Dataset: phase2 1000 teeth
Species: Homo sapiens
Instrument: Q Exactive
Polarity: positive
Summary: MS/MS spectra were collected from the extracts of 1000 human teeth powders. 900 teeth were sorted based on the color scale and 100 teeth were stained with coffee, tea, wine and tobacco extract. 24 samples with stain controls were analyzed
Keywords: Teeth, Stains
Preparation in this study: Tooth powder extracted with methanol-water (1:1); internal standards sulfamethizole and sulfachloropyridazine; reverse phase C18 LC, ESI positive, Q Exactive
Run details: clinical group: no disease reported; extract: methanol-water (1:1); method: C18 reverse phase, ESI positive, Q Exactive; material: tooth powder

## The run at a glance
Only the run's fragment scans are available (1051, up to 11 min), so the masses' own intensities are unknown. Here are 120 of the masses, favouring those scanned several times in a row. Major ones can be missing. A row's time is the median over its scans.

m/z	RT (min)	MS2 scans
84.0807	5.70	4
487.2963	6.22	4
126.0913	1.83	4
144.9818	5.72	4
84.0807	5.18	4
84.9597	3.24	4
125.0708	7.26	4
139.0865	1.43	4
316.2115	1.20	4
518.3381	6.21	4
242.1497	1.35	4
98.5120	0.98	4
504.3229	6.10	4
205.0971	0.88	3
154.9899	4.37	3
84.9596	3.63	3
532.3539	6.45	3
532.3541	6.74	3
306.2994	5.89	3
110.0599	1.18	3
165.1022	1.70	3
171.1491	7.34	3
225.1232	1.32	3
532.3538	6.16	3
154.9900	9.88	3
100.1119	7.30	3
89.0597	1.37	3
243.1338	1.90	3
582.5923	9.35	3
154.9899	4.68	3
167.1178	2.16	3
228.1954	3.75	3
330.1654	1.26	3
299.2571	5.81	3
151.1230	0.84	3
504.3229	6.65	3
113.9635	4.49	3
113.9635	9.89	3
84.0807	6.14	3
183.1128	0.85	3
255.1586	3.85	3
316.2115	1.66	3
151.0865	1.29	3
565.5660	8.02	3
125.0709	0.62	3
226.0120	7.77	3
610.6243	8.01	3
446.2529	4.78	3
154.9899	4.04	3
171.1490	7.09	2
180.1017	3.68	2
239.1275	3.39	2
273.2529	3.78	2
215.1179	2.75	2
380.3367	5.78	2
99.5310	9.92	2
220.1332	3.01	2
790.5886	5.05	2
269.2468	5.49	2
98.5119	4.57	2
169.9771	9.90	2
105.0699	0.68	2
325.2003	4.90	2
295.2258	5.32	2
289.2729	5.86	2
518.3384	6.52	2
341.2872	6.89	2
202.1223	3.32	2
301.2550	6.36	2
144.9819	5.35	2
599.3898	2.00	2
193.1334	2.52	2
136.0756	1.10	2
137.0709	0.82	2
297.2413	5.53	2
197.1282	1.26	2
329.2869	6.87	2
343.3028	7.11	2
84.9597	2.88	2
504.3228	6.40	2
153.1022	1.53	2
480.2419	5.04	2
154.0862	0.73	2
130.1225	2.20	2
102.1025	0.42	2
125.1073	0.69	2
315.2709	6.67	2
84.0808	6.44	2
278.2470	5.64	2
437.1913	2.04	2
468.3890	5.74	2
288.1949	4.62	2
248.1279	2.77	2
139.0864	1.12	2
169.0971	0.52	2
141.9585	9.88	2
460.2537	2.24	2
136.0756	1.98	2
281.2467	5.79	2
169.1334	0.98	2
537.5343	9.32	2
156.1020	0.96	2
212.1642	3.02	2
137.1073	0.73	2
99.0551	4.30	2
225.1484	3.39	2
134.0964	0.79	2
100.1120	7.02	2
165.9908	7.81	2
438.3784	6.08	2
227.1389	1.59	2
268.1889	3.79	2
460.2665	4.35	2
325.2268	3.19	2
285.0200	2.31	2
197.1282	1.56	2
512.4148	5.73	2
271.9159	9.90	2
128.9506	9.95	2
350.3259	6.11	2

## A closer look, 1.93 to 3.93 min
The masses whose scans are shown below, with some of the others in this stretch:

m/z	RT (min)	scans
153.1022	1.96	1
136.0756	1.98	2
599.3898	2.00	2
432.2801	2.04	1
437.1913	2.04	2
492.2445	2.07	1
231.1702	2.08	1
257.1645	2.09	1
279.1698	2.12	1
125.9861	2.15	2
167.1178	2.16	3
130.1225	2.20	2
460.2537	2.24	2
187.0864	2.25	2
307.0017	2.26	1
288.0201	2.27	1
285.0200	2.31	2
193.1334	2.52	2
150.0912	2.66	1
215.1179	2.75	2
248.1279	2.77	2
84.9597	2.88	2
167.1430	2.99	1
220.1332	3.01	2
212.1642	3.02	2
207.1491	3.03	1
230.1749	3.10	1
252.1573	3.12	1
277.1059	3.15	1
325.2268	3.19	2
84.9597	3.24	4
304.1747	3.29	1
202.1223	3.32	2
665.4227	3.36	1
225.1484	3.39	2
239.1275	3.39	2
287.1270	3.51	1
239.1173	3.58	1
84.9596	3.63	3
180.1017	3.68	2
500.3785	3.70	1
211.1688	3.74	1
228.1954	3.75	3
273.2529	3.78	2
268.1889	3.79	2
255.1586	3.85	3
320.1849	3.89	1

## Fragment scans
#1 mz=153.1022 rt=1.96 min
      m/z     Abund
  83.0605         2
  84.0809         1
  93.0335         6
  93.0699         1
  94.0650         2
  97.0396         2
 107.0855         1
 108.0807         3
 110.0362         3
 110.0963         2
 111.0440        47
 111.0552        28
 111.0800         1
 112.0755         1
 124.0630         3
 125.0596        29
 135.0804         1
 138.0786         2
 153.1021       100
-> The ion is C8H13N2O+.

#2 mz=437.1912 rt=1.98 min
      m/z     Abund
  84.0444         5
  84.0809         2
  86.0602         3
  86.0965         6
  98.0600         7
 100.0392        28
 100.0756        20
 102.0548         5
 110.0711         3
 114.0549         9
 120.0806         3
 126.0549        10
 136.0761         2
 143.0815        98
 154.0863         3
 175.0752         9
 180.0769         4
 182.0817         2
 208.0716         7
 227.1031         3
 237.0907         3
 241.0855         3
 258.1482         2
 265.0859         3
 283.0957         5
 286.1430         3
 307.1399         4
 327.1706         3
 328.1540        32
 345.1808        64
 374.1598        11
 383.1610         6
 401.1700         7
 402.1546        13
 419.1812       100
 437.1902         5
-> C21H29N2O8+; most likely C21H28N2O8 as [M+H]+. No structure assigned.
Peak formulas, by exact mass: m/z 437.1902 precursor; m/z 419.1812 C21H27N2O7+; m/z 402.1546 C21H24NO7+; m/z 401.1700 C21H25N2O6+; m/z 383.1610 C21H23N2O5+; m/z 374.1598 C20H24NO6+; m/z 345.1808 C19H25N2O4+; m/z 328.1540 C19H22NO4+; m/z 175.0752 C11H11O2+; m/z 143.0815 C6H11N2O2+; m/z 126.0549 C6H8NO2+; m/z 114.0549 C5H8NO2+; m/z 102.0548 C4H8NO2+; m/z 100.0756 C5H10NO+; m/z 100.0392 C4H6NO2+; m/z 98.0600 C5H8NO+; m/z 86.0965 C5H12N+; m/z 84.0444 C4H6NO+

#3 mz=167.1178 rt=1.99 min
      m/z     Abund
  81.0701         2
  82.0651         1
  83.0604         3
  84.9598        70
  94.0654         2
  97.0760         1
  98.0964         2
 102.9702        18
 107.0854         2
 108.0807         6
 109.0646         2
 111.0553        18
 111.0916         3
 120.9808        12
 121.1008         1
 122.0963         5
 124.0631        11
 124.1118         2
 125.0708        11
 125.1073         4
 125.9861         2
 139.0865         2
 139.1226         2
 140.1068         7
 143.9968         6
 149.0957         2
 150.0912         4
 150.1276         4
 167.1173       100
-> Ion formula probably C9H15N2O+. A better scan would help confirm this.

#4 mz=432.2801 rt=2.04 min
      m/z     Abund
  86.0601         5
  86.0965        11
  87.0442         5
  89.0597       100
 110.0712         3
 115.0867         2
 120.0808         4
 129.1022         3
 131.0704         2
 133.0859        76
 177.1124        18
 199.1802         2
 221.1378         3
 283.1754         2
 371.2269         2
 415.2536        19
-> Likely Nonaethylene glycol, OCCOCCOCCOCCOCCOCCOCCOCCOCCO (C18H38O10, [M+NH4]+). Class: Organooxygen compounds.
Peak formulas, by exact mass: m/z 415.2536 C18H39O10+; m/z 177.1124 C8H17O4+; m/z 133.0859 C6H13O3+; m/z 89.0597 C4H9O2+; m/z 87.0442 C4H7O2+
Structure candidates for C18H38O10 [M+NH4]+, most likely first: Nonaethylene glycol, OCCOCCOCCOCCOCCOCCOCCOCCOCCO: 87%; something else: 13%

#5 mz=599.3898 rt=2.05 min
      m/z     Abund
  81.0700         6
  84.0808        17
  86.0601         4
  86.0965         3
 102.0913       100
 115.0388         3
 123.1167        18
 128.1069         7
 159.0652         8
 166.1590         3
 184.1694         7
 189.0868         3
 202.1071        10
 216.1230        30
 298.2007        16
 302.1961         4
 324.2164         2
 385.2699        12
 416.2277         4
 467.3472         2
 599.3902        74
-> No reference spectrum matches. Candidate ion formulas, none certain: C31H55N2O9+ 0.40. Low-mass fragments fit 159.0652 C7H11O4+, 128.1069 C7H14NO+, 123.1167 C9H15+, 102.0913 C5H12NO+, 84.0808 C5H10N+, 81.0700 C6H9+. Commonly read as 84.0808 (lysine or pipecolate immonium), though other structures fit.

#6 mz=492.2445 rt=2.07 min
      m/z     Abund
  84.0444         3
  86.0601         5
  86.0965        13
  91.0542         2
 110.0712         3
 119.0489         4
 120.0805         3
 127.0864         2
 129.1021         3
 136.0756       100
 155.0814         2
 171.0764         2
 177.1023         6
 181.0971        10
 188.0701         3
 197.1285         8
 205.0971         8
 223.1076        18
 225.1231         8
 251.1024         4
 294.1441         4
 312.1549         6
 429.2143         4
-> C23H34N5O7+; most likely C23H33N5O7 as [M+H]+. No structure assigned.
Peak formulas, by exact mass: m/z 429.2143 C22H29N4O5+; m/z 312.1549 C14H22N3O5+; m/z 225.1231 C11H17N2O3+; m/z 223.1076 C11H15N2O3+; m/z 205.0971 C11H13N2O2+; m/z 197.1285 C10H17N2O2+; m/z 181.0971 C9H13N2O2+; m/z 177.1023 C10H13N2O+; m/z 136.0756 C8H10NO+; m/z 119.0489 C8H7O+; m/z 86.0965 C5H12N+; m/z 86.0601 C4H8NO+
Structure candidates for C23H33N5O7 [M+H]+, most likely first: CC(C)CC(NC(=O)C1CCC(=O)N1)C(=O)NC(CO)C(=O)NC(Cc1ccc(O)cc1)C(N)=O (in silico): 14%; something else: 86%

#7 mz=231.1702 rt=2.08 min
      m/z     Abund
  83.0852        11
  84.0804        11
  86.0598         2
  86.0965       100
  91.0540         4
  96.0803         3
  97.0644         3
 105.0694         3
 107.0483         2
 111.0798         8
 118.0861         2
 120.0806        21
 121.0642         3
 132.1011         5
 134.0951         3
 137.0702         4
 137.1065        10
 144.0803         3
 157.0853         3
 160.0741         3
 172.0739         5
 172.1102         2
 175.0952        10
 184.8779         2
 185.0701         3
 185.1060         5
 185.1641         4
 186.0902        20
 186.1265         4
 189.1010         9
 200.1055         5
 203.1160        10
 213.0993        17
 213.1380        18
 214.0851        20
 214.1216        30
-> [M+H]+ of C11H22N2O3; a weak lead is ValylIsoleucine, CCC(C)C(NC(=O)C(N)C(C)C)C(=O)O or something close to it. Class: Carboxylic acids and derivatives.
Peak formulas, by exact mass: m/z 137.1065 C8H13N2+; m/z 132.1011 C6H14NO2+; m/z 120.0806 C8H10N+; m/z 111.0798 C7H11O+; m/z 91.0540 C7H7+; m/z 86.0965 C5H12N+; m/z 84.0804 C5H10N+; m/z 83.0852 C6H11+

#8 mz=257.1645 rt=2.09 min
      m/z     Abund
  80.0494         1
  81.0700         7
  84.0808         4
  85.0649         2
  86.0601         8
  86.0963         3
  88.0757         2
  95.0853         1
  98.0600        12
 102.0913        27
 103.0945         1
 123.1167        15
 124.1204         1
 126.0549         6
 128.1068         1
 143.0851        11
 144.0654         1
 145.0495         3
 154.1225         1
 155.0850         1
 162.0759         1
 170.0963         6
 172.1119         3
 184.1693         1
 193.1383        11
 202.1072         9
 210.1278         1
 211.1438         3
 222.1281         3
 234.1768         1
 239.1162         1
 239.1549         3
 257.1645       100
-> Ion formula probably C16H21N2O+. This ion alone may not settle the call.
Peak formulas, by exact mass: m/z 257.1645 precursor; m/z 239.1549 C16H19N2+; m/z 222.1281 C16H16N+; m/z 172.1119 C12H14N+; m/z 170.0963 C12H12N+; m/z 143.0851 C11H11+; m/z 123.1167 C9H15+; m/z 102.0913 C5H12NO+; m/z 98.0600 C5H8NO+; m/z 95.0853 C7H11+; m/z 88.0757 C4H10NO+; m/z 86.0963 C5H12N+; m/z 86.0601 C4H8NO+; m/z 85.0649 C5H9O+; m/z 84.0808 C5H10N+; m/z 81.0700 C6H9+

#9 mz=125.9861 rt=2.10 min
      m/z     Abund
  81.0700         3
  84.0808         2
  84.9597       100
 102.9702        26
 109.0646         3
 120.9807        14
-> Reads as calcium adduct ion (CaC3H4NO2+).

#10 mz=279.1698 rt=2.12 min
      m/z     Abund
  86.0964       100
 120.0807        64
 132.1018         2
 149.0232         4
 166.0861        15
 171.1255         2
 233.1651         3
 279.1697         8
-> [M+H]+ of C15H22N2O3; a weak lead is H-Leu-Phe-OH, CC(C)CC(N)C(=O)NC(Cc1ccccc1)C(=O)O or something close to it. Class: Carboxylic acids and derivatives.
Peak formulas, by exact mass: m/z 279.1697 precursor; m/z 166.0861 C9H12NO2+; m/z 120.0807 C8H10N+; m/z 86.0964 C5H12N+

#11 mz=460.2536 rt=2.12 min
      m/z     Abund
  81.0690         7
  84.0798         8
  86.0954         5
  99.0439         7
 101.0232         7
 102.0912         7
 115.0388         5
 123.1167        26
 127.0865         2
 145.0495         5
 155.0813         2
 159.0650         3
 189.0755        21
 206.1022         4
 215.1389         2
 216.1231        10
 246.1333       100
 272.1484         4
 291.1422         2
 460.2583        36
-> C22H38NO9+; most likely C22H37NO9 as [M+H]+. No structure assigned.
Peak formulas, by exact mass: m/z 460.2583 precursor; m/z 272.1484 C13H22NO5+; m/z 246.1333 C11H20NO5+; m/z 216.1231 C10H18NO4+; m/z 189.0755 C8H13O5+; m/z 145.0495 C6H9O4+; m/z 123.1167 C9H15+; m/z 115.0388 C5H7O3+; m/z 102.0912 C5H12NO+; m/z 101.0232 C4H5O3+; m/z 99.0439 C5H7O2+; m/z 86.0954 C5H12N+; m/z 84.0798 C5H10N+; m/z 81.0690 C6H9+
Structure candidates for C22H37NO9 [M+H]+, most likely first: COC(=O)CCC(=O)OC1CC(C)(C)N(CCOC(=O)CCC(=O)OCCO)C(C)(C)C1 (in silico): 20%; something else: 80%

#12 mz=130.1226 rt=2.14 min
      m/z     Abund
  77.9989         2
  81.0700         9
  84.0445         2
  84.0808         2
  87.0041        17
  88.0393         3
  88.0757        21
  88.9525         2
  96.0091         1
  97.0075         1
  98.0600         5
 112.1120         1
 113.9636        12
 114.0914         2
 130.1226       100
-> C7H16NO+; most likely C7H15NO as [M+H]+. No structure assigned.

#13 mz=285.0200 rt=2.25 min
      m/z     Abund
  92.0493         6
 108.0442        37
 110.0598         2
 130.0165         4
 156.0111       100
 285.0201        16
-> Putatively Sulfachloropyridazine (C10H9ClN4O2S, [M+H]+): c1(NS(=O)(=O)c2ccc(N)cc2)ccc(Cl)nn1.
Peak formulas, by exact mass: m/z 285.0201 precursor; m/z 156.0111 C6H6NO2S+; m/z 130.0165 C4H5ClN3+; m/z 110.0598 C6H8NO+; m/z 108.0442 C6H6NO+; m/z 92.0493 C6H6N+

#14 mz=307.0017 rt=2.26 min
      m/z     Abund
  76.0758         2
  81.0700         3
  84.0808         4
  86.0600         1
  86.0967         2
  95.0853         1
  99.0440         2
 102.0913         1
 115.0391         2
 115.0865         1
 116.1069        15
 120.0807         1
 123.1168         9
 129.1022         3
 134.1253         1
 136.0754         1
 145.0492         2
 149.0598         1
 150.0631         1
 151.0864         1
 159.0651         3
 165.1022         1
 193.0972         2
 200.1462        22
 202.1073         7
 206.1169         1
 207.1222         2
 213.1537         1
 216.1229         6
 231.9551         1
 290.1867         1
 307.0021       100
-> Appears at about the same time as scan 13, and the two masses fit one molecule, C10H9ClN4O2S, as [M+H]+ there and [M+Na]+ here. So this ion is probably C10H9ClN4NaO2S+.

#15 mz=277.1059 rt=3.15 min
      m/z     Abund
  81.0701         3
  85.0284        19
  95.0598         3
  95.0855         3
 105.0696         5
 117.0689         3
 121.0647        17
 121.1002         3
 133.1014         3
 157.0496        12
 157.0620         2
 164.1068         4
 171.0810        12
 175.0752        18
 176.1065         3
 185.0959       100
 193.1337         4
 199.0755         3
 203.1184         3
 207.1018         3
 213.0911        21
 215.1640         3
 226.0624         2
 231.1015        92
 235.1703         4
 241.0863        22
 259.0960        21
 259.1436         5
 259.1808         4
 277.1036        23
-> C15H17O5+; most likely C15H16O5 as [M+H]+. No structure assigned.
Peak formulas, by exact mass: m/z 277.1036 precursor; m/z 259.0960 C15H15O4+; m/z 241.0863 C15H13O3+; m/z 231.1015 C14H15O3+; m/z 213.0911 C14H13O2+; m/z 185.0959 C13H13O+; m/z 175.0752 C11H11O2+; m/z 171.0810 C12H11O+; m/z 157.0496 C7H9O4+; m/z 121.0647 C8H9O+; m/z 105.0696 C8H9+; m/z 85.0284 C4H5O2+
Structure candidates for C15H16O5 [M+H]+, most likely first: Lactucin, C=C1C(=O)OC2C3C(CO)=CC(=O)C3=C(C)CC(O)C12: 17%; CC1=C2C(O)C3(C)C(=CC2(O)OC1=O)C=CC(=O)C3C: 6%; something else: 77%

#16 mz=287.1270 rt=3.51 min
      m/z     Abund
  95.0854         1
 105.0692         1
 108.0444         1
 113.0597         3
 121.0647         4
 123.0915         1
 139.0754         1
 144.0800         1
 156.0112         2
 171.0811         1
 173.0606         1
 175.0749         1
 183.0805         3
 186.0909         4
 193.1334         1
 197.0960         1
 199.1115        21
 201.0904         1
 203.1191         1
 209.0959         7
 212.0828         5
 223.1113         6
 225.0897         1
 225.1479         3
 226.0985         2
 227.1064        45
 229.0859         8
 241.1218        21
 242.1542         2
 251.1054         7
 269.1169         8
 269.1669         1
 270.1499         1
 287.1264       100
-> The ion is C17H19O4+.
Peak formulas, by exact mass: m/z 287.1264 precursor; m/z 269.1169 C17H17O3+; m/z 251.1054 C17H15O2+; m/z 241.1218 C16H17O2+; m/z 229.0859 C14H13O3+; m/z 227.1064 C15H15O2+; m/z 223.1113 C16H15O+; m/z 212.0828 C14H12O2+•; m/z 209.0959 C15H13O+; m/z 199.1115 C14H15O+; m/z 183.0805 C13H11O+; m/z 121.0647 C8H9O+; m/z 113.0597 C6H9O2+

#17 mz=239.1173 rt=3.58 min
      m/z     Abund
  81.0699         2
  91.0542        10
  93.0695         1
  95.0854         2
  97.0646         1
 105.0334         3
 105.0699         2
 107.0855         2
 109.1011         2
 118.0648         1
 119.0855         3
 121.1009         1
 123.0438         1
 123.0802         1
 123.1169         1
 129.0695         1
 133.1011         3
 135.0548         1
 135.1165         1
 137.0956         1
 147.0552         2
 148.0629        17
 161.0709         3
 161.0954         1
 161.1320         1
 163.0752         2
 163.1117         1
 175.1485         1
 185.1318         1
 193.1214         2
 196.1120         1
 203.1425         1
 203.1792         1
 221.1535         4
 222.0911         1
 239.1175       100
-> Ion formula probably C15H15N2O+.
Peak formulas, by exact mass: m/z 239.1175 precursor; m/z 222.0911 C15H12NO+; m/z 196.1120 C14H14N+; m/z 161.0954 C11H13O+; m/z 161.0709 C9H9N2O+; m/z 148.0629 C8H8N2O+•; m/z 147.0552 C8H7N2O+; m/z 135.0548 C7H7N2O+; m/z 129.0695 C10H9+; m/z 123.0802 C8H11O+; m/z 119.0855 C9H11+; m/z 118.0648 C8H8N+; m/z 107.0855 C8H11+; m/z 105.0699 C8H9+; m/z 105.0334 C7H5O+; m/z 97.0646 C6H9O+; m/z 95.0854 C7H11+; m/z 93.0695 C7H9+; m/z 91.0542 C7H7+; m/z 81.0699 C6H9+

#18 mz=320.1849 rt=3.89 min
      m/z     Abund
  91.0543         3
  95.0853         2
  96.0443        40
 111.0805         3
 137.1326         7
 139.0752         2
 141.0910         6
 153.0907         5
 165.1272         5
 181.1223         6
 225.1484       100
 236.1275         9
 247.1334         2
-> The ion is C18H26NO4+.
Peak formulas, by exact mass: m/z 236.1275 C13H18NO3+; m/z 225.1484 C13H21O3+; m/z 181.1223 C11H17O2+; m/z 165.1272 C11H17O+; m/z 153.0907 C9H13O2+; m/z 141.0910 C8H13O2+; m/z 137.1326 C10H17+; m/z 96.0443 C5H6NO+

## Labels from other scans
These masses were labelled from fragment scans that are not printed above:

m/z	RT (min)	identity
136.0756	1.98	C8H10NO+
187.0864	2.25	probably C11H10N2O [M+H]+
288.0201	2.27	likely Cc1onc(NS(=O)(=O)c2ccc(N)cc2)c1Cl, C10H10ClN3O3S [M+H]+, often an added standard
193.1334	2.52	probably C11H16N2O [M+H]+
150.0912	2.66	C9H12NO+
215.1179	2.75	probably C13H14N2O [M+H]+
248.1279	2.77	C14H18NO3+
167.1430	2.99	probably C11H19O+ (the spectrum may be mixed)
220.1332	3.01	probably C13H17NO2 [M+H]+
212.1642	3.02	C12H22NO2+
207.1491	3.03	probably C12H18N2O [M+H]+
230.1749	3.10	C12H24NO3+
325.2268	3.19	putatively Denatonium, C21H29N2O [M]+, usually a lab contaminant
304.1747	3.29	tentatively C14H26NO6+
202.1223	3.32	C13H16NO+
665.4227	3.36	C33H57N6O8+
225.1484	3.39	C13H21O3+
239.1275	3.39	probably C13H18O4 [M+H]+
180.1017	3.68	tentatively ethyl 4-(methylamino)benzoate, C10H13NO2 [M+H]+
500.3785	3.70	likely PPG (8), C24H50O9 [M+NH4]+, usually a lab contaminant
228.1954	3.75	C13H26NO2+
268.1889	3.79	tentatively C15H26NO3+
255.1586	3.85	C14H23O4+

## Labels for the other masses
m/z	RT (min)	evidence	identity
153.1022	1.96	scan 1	probably C8H13N2O+
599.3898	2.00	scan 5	unassigned
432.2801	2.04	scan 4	likely Nonaethylene glycol, C18H38O10 [M+NH4]+, usually a lab contaminant
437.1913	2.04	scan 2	probably C21H28N2O8 [M+H]+
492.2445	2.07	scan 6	probably C23H33N5O7 [M+H]+
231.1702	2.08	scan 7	tentatively ValylIsoleucine or an isomer, C11H22N2O3 [M+H]+
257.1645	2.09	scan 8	tentatively C16H21N2O+
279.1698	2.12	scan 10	tentatively H-Leu-Phe-OH or an isomer, C15H22N2O3 [M+H]+
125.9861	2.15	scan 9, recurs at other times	probably a calcium adduct ion (perhaps background, or a peak's tail)
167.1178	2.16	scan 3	tentatively C9H15N2O+
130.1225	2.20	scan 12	probably C7H15NO [M+H]+
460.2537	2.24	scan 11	probably C22H37NO9 [M+H]+
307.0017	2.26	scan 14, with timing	probably [M+Na]+ of the molecule that gives 285.0200 (putatively Sulfachloropyridazine), often an added standard
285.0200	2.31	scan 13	putatively Sulfachloropyridazine, C10H9ClN4O2S [M+H]+, often an added standard
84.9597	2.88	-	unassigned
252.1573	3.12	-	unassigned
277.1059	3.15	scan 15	probably C15H16O5 [M+H]+
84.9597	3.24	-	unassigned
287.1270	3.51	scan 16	C17H19O4+
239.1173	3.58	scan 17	tentatively C15H15N2O+
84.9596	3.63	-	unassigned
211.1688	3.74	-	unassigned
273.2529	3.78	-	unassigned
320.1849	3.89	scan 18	C18H26NO4+

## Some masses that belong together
- At 2.31 min, 2 masses probably come from one molecule, putatively Sulfachloropyridazine (C10H9ClN4O2S), often an added standard: 285.0200 [M+H]+ and 307.0017 [M+Na]+.